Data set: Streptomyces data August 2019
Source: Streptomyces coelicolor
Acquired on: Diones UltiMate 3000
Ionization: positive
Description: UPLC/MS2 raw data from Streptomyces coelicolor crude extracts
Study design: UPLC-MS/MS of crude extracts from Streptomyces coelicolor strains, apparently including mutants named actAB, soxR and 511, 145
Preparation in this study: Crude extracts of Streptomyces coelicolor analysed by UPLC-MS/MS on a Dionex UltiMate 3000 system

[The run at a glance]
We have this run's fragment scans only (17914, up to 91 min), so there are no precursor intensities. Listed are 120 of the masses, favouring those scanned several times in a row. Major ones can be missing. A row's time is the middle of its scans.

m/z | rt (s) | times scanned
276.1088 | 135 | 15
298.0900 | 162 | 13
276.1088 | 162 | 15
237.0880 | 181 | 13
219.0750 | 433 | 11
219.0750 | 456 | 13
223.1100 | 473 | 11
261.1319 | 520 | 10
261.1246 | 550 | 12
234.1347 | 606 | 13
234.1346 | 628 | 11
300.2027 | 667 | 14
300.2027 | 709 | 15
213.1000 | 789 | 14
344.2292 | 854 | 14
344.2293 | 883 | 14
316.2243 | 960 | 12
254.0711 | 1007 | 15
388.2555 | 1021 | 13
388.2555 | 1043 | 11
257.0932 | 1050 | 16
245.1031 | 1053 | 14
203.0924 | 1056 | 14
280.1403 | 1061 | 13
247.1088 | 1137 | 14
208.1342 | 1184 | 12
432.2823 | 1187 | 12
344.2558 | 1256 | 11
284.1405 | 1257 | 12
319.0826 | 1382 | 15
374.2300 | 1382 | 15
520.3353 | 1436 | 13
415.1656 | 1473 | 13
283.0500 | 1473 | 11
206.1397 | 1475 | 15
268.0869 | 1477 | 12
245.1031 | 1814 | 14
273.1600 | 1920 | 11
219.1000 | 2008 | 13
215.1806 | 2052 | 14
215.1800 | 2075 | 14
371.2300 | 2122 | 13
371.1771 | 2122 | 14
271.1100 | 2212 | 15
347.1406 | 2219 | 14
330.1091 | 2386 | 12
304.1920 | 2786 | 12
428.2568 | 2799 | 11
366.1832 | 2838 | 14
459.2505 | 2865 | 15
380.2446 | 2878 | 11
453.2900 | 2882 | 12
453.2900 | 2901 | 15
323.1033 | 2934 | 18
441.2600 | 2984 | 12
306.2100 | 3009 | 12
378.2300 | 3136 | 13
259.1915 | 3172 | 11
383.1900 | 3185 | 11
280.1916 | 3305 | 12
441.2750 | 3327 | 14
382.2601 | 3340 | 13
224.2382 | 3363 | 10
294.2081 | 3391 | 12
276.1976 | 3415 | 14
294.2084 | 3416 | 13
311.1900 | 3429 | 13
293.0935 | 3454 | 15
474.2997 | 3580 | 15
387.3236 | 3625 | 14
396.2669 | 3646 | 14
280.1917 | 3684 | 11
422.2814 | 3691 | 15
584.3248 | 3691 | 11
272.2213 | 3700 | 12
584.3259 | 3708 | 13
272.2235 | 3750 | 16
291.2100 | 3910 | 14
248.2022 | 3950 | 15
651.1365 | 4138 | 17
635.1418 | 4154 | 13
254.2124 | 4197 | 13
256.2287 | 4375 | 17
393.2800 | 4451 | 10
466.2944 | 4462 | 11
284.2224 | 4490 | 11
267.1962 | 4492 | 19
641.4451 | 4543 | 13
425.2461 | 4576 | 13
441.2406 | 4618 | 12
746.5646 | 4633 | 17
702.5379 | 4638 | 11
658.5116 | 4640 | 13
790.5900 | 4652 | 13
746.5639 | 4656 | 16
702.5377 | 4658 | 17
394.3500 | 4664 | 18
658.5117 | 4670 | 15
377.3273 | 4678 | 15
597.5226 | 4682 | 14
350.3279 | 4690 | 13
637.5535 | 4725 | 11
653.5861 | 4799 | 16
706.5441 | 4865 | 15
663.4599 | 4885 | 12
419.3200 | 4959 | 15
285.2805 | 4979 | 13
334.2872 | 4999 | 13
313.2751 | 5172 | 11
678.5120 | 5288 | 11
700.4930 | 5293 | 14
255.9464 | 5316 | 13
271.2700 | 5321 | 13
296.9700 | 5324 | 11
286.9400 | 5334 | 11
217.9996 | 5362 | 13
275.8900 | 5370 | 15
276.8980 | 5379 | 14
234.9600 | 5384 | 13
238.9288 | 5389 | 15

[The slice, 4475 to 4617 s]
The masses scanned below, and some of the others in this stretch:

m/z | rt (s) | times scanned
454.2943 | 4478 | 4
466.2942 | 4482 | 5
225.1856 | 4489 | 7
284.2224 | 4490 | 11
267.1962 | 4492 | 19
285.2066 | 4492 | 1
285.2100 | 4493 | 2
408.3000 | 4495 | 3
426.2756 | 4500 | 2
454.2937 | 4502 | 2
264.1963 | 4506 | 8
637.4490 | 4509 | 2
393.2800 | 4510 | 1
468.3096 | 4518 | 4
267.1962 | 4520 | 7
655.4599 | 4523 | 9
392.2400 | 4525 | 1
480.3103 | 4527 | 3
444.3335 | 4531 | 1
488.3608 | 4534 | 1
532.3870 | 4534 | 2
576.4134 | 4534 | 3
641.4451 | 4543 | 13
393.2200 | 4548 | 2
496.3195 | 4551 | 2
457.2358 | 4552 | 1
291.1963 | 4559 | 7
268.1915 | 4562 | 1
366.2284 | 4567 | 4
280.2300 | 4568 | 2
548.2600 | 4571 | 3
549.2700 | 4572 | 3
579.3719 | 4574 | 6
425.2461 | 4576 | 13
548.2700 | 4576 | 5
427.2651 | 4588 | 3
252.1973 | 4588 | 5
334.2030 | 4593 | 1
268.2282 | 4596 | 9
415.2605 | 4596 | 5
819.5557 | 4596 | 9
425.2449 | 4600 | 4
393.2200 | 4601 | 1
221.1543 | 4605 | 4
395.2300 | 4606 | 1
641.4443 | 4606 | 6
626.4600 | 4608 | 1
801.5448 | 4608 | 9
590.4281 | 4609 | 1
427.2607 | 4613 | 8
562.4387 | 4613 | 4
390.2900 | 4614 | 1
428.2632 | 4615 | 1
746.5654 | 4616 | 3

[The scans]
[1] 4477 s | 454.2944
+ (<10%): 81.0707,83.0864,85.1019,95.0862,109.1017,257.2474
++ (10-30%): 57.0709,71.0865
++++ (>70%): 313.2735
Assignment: Composition C21H45NO7P+; not identified further.

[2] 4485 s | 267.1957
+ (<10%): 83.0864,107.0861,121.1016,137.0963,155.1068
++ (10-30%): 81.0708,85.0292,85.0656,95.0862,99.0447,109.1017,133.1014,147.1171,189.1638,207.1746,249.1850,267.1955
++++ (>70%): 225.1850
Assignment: Ion formula probably C16H27O3+. (p = 0.81).
Assigned peaks:
- 81.0708 = C6H9+
- 83.0864 = C6H11+
- 85.0292 = C4H5O2+
- 85.0656 = C5H9O+
- 95.0862 = C7H11+
- 99.0447 = C5H7O2+
- 107.0861 = C8H11+
- 109.1017 = C8H13+
- 121.1016 = C9H13+
- 133.1014 = C10H13+
- 137.0963 = C9H13O+
- 147.1171 = C11H15+
- 155.1068 = C9H15O2+
- 207.1746 = C14H23O+
- 267.1955 = C16H27O3+ (precursor)

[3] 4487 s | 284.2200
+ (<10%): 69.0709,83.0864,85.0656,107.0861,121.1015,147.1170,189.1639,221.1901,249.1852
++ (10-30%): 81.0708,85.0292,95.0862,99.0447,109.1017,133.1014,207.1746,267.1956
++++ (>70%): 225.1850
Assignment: Small ions: 83.0864 C6H11+, 81.0708 C6H9+. No formula scored well. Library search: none.

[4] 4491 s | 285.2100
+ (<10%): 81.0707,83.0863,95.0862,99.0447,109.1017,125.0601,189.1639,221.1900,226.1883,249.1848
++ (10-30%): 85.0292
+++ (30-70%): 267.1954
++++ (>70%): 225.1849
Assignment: Small ions: 109.1017 C8H13+, 95.0862 C7H11+, 85.0292 C4H5O2+. No formula scored well. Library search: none.

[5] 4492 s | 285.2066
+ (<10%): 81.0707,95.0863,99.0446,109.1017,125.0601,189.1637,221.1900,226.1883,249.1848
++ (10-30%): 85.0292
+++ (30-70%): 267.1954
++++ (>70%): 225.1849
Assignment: Ion formula probably C16H29O4+. Another ion of the same compound would help confirm this.

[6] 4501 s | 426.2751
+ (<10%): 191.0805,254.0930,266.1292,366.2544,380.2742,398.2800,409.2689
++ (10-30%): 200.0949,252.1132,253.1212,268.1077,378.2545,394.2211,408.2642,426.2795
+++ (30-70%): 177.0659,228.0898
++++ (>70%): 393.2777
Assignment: Precursor loses H2O to 408.2642. No formula scored well. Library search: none.

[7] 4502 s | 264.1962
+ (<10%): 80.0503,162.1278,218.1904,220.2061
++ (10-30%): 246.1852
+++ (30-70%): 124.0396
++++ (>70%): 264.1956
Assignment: Precursor loses H2O to 246.1852, CO2 to 220.2061, CH2O2 to 218.1904. Small ions: 124.0396 C6H6NO2+, 80.0503 C5H6N+. No formula scored well. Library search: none.

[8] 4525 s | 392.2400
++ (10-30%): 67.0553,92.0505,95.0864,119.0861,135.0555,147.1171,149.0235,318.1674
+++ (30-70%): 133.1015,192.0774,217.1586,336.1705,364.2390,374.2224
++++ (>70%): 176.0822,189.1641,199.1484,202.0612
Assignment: Small ions: 133.1015 C10H13+, 119.0861 C9H11+, 95.0864 C7H11+, 92.0505 C6H6N+. No formula scored well. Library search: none.

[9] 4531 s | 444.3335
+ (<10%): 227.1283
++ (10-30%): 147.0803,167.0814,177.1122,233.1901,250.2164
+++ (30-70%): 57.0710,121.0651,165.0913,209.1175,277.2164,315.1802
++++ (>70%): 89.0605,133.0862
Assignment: [M+NH4]+ of C24H42O6, probably CC(C)(C)CC(C)(C)c1ccc(OCCOCCOCCOCCOCCO)cc1. (p = 0.76). Likely class: Benzene and substituted derivatives.
Assigned peaks:
- 57.0710 = C4H9+ (piece *C(C)(C)C)
- 121.0651 = C8H9O+
- 147.0803 = C10H11O+
- 165.0913 = C10H13O2+
- 209.1175 = C12H17O3+
- 227.1283 = C12H19O4+
Possible structures for C24H42O6 [M+NH4]+ (probability):
- 0.76 CC(C)(C)CC(C)(C)c1ccc(OCCOCCOCCOCCOCCO)cc1
- 0.24 something else

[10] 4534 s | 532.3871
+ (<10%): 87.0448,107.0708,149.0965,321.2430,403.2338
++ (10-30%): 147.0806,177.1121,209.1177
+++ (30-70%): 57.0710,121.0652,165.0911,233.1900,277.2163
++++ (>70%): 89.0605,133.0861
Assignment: [M+NH4]+ of C28H50O8, probably CC(C)(C)CC(C)(C)c1ccc(OCCOCCOCCOCCOCCOCCOCCO)cc1. (p = 0.78). Likely class: Benzene and substituted derivatives.
Assigned peaks:
- 57.0710 = C4H9+ (piece *C(C)(C)C)
- 87.0448 = C4H7O2+
- 107.0708 = C4H11O3+ (piece *OCCOCCO)
- 121.0652 = C8H9O+
- 147.0806 = C10H11O+
- 149.0965 = C10H13O+
- 165.0911 = C10H13O2+
- 209.1177 = C12H17O3+
- 403.2338 = C20H35O8+ (piece *c1ccc(OCCOCCOCCOCCOCCOCCOCCO)cc1)
Possible structures for C28H50O8 [M+NH4]+ (probability):
- 0.78 CC(C)(C)CC(C)(C)c1ccc(OCCOCCOCCOCCOCCOCCOCCO)cc1
- 0.22 something else

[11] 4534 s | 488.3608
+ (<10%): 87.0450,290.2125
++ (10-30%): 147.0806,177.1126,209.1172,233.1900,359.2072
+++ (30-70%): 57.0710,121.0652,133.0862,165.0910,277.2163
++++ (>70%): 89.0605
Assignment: [M+NH4]+ of C26H46O7, probably CC(C)(C)CC(C)(C)c1ccc(OCCOCCOCCOCCOCCOCCO)cc1. (p = 0.77). Likely class: Benzene and substituted derivatives.
Assigned peaks:
- 57.0710 = C4H9+ (piece *C(C)(C)C)
- 87.0450 = C4H7O2+
- 121.0652 = C8H9O+
- 147.0806 = C10H11O+
- 165.0910 = C10H13O2+
Possible structures for C26H46O7 [M+NH4]+ (probability):
- 0.77 CC(C)(C)CC(C)(C)c1ccc(OCCOCCOCCOCCOCCOCCO)cc1
- 0.23 something else

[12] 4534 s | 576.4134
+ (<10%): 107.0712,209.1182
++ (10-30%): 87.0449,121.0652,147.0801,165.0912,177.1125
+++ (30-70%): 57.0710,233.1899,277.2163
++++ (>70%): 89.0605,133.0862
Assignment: [M+NH4]+ of C30H54O9; best candidate, uncertain: Anapoe-X-114, CC(C)(C)CC(C)(C)c1ccc(OCCOCCOCCOCCOCCOCCOCCOCCO)cc1. (p = 0.53).
Assigned peaks:
- 57.0710 = C4H9+
- 87.0449 = C4H7O2+
- 89.0605 = C4H9O2+
- 107.0712 = C4H11O3+
- 121.0652 = C8H9O+
- 133.0862 = C6H13O3+
- 165.0912 = C10H13O2+
- 177.1125 = C8H17O4+
- 209.1182 = C12H17O3+
Possible structures for C30H54O9 [M+NH4]+ (probability):
- 0.53 Anapoe-X-114, CC(C)(C)CC(C)(C)c1ccc(OCCOCCOCCOCCOCCOCCOCCOCCO)cc1
- 0.11 CCCCCCCCc1ccc(OCCOCCOCCOCCOCCOCCOCCOCCO)cc1
- 0.36 something else

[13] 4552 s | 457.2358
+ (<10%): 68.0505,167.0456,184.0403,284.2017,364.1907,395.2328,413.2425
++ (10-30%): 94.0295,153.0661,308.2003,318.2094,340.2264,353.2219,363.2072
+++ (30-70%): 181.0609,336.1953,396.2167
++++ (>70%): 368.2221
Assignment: Small ions: 167.0456 C7H7N2O3+, 94.0295 C5H4NO+. No formula scored well. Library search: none.

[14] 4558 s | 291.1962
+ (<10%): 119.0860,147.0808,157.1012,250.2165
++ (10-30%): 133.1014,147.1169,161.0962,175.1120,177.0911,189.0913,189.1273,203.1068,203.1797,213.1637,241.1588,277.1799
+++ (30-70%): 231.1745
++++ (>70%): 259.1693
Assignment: Precursor loses CH4O to 259.1693, C2H4O2 to 231.1745. Small ions: 147.0808 C10H11O+, 119.0860 C9H11+. No formula scored well. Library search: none.

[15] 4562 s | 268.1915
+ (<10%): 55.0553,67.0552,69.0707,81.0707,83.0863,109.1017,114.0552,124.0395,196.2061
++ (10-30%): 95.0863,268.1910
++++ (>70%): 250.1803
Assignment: Composition C15H26NO3+; not identified further.

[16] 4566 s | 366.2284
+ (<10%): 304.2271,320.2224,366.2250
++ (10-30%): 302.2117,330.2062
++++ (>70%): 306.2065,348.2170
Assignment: Precursor loses C2H4O2 to 306.2065, CH2O2 + H2O to 302.2117. No formula scored well. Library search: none.

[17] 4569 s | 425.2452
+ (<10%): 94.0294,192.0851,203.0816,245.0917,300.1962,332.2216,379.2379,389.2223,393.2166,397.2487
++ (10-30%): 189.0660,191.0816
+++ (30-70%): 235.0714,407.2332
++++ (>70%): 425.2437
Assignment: Composition C25H33N2O4+; not identified further. A better scan would help confirm this.

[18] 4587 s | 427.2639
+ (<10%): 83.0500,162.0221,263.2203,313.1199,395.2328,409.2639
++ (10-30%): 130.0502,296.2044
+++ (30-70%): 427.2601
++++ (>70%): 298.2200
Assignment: Precursor loses C5H7NO3 to 298.2200. Small ions: 130.0502 C5H8NO3+. No formula scored well. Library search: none.

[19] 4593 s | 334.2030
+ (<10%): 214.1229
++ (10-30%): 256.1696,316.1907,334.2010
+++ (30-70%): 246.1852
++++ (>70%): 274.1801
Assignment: Ion formula probably C19H28NO4+.

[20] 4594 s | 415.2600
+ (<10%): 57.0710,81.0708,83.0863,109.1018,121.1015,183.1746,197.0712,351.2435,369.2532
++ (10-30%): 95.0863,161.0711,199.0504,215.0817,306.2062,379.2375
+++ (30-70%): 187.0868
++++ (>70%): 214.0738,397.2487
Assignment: Precursor loses H2O to 397.2487. Small ions: 109.1018 C8H13+, 95.0863 C7H11+, 83.0863 C6H11+, 81.0708 C6H9+. No formula scored well. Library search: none.

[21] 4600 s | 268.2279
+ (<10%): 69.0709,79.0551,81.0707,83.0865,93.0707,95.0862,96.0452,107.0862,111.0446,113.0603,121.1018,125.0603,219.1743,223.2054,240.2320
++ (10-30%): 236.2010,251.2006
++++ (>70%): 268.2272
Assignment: Composition C16H30NO2+; not identified further. (p = 0.97).
Assigned peaks:
- 69.0709 = C5H9+
- 79.0551 = C6H7+
- 81.0707 = C6H9+
- 83.0865 = C6H11+
- 93.0707 = C7H9+
- 95.0862 = C7H11+
- 96.0452 = C5H6NO+
- 107.0862 = C8H11+
- 111.0446 = C6H7O2+
- 113.0603 = C6H9O2+
- 121.1018 = C9H13+
- 125.0603 = C7H9O2+
- 268.2272 = C16H30NO2+ (precursor)

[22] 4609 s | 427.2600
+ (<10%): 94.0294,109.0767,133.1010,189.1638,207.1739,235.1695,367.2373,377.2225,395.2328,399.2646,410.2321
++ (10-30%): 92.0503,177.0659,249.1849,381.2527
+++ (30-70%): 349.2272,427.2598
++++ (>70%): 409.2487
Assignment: Precursor loses H2O to 409.2487. Small ions: 109.0767 C6H9N2+, 94.0294 C5H4NO+, 92.0503 C6H6N+. No formula scored well. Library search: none.

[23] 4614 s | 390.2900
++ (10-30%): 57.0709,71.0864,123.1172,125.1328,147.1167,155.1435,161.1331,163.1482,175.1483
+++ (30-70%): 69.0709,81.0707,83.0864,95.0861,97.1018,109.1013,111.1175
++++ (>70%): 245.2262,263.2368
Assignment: Small ions: 161.1331 C12H17+, 155.1435 C10H19O+, 125.1328 C9H17+, 123.1172 C9H15+, 111.1175 C8H15+, 109.1013 C8H13+, 97.1018 C7H13+, 95.0861 C7H11+, 83.0864 C6H11+, 81.0707 C6H9+, 71.0864 C5H11+. No formula scored well. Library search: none.

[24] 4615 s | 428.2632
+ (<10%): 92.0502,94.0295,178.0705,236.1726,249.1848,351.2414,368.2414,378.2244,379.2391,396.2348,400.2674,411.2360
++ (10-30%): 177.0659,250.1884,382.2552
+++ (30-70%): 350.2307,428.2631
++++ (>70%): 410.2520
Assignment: Precursor loses H2O to 410.2520. Small ions: 94.0295 C5H4NO+, 92.0502 C6H6N+. No formula scored well. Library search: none.

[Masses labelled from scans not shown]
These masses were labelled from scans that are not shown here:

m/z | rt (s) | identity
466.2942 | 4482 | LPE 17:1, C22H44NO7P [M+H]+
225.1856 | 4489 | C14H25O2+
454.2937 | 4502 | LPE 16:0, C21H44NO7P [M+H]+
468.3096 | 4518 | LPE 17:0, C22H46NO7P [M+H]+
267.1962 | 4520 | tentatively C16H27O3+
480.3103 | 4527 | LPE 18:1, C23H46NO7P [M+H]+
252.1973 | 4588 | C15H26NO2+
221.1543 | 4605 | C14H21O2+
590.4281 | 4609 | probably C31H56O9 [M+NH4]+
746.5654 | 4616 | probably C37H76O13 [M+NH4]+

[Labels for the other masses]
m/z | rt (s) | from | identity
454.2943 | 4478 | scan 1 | probably C21H45NO7P+
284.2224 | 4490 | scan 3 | unassigned
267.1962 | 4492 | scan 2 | tentatively C16H27O3+
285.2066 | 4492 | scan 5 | tentatively C16H29O4+
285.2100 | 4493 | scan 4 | unassigned
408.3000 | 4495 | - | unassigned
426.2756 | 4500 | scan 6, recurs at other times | unassigned (perhaps background, or a peak's tail)
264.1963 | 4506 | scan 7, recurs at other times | unassigned (perhaps background, or a peak's tail)
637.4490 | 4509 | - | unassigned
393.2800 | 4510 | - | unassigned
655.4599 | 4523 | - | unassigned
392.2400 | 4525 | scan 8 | unassigned
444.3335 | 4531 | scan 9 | likely CC(C)(C)CC(C)(C)c1ccc(OCCOCCOCCOCCOCCO)cc1, C24H42O6 [M+NH4]+, usually a lab contaminant
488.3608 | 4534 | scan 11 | likely CC(C)(C)CC(C)(C)c1ccc(OCCOCCOCCOCCOCCOCCO)cc1, C26H46O7 [M+NH4]+, usually a lab contaminant
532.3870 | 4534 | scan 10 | likely CC(C)(C)CC(C)(C)c1ccc(OCCOCCOCCOCCOCCOCCOCCO)cc1, C28H50O8 [M+NH4]+, usually a lab contaminant
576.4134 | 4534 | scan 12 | tentatively Anapoe-X-114, C30H54O9 [M+NH4]+, usually a lab contaminant
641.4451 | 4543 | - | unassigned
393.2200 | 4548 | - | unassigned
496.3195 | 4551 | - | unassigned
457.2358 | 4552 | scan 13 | unassigned
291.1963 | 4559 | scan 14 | unassigned
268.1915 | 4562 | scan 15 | probably C15H26NO3+
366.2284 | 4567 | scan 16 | unassigned
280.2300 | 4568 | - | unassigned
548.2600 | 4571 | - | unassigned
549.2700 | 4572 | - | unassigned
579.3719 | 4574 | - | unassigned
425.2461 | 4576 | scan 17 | probably C25H33N2O4+
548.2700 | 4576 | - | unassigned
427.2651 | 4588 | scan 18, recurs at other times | unassigned (perhaps background, or a peak's tail)
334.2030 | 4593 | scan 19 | tentatively C19H28NO4+
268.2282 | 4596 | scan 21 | C16H30NO2+
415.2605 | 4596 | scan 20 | unassigned
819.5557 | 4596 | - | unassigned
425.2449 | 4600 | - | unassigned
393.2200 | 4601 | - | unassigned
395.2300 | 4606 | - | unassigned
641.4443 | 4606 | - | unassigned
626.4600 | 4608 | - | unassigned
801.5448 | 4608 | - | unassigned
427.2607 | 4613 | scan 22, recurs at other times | unassigned (perhaps background, or a peak's tail)
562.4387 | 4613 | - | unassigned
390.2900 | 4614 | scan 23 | unassigned
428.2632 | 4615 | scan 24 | unassigned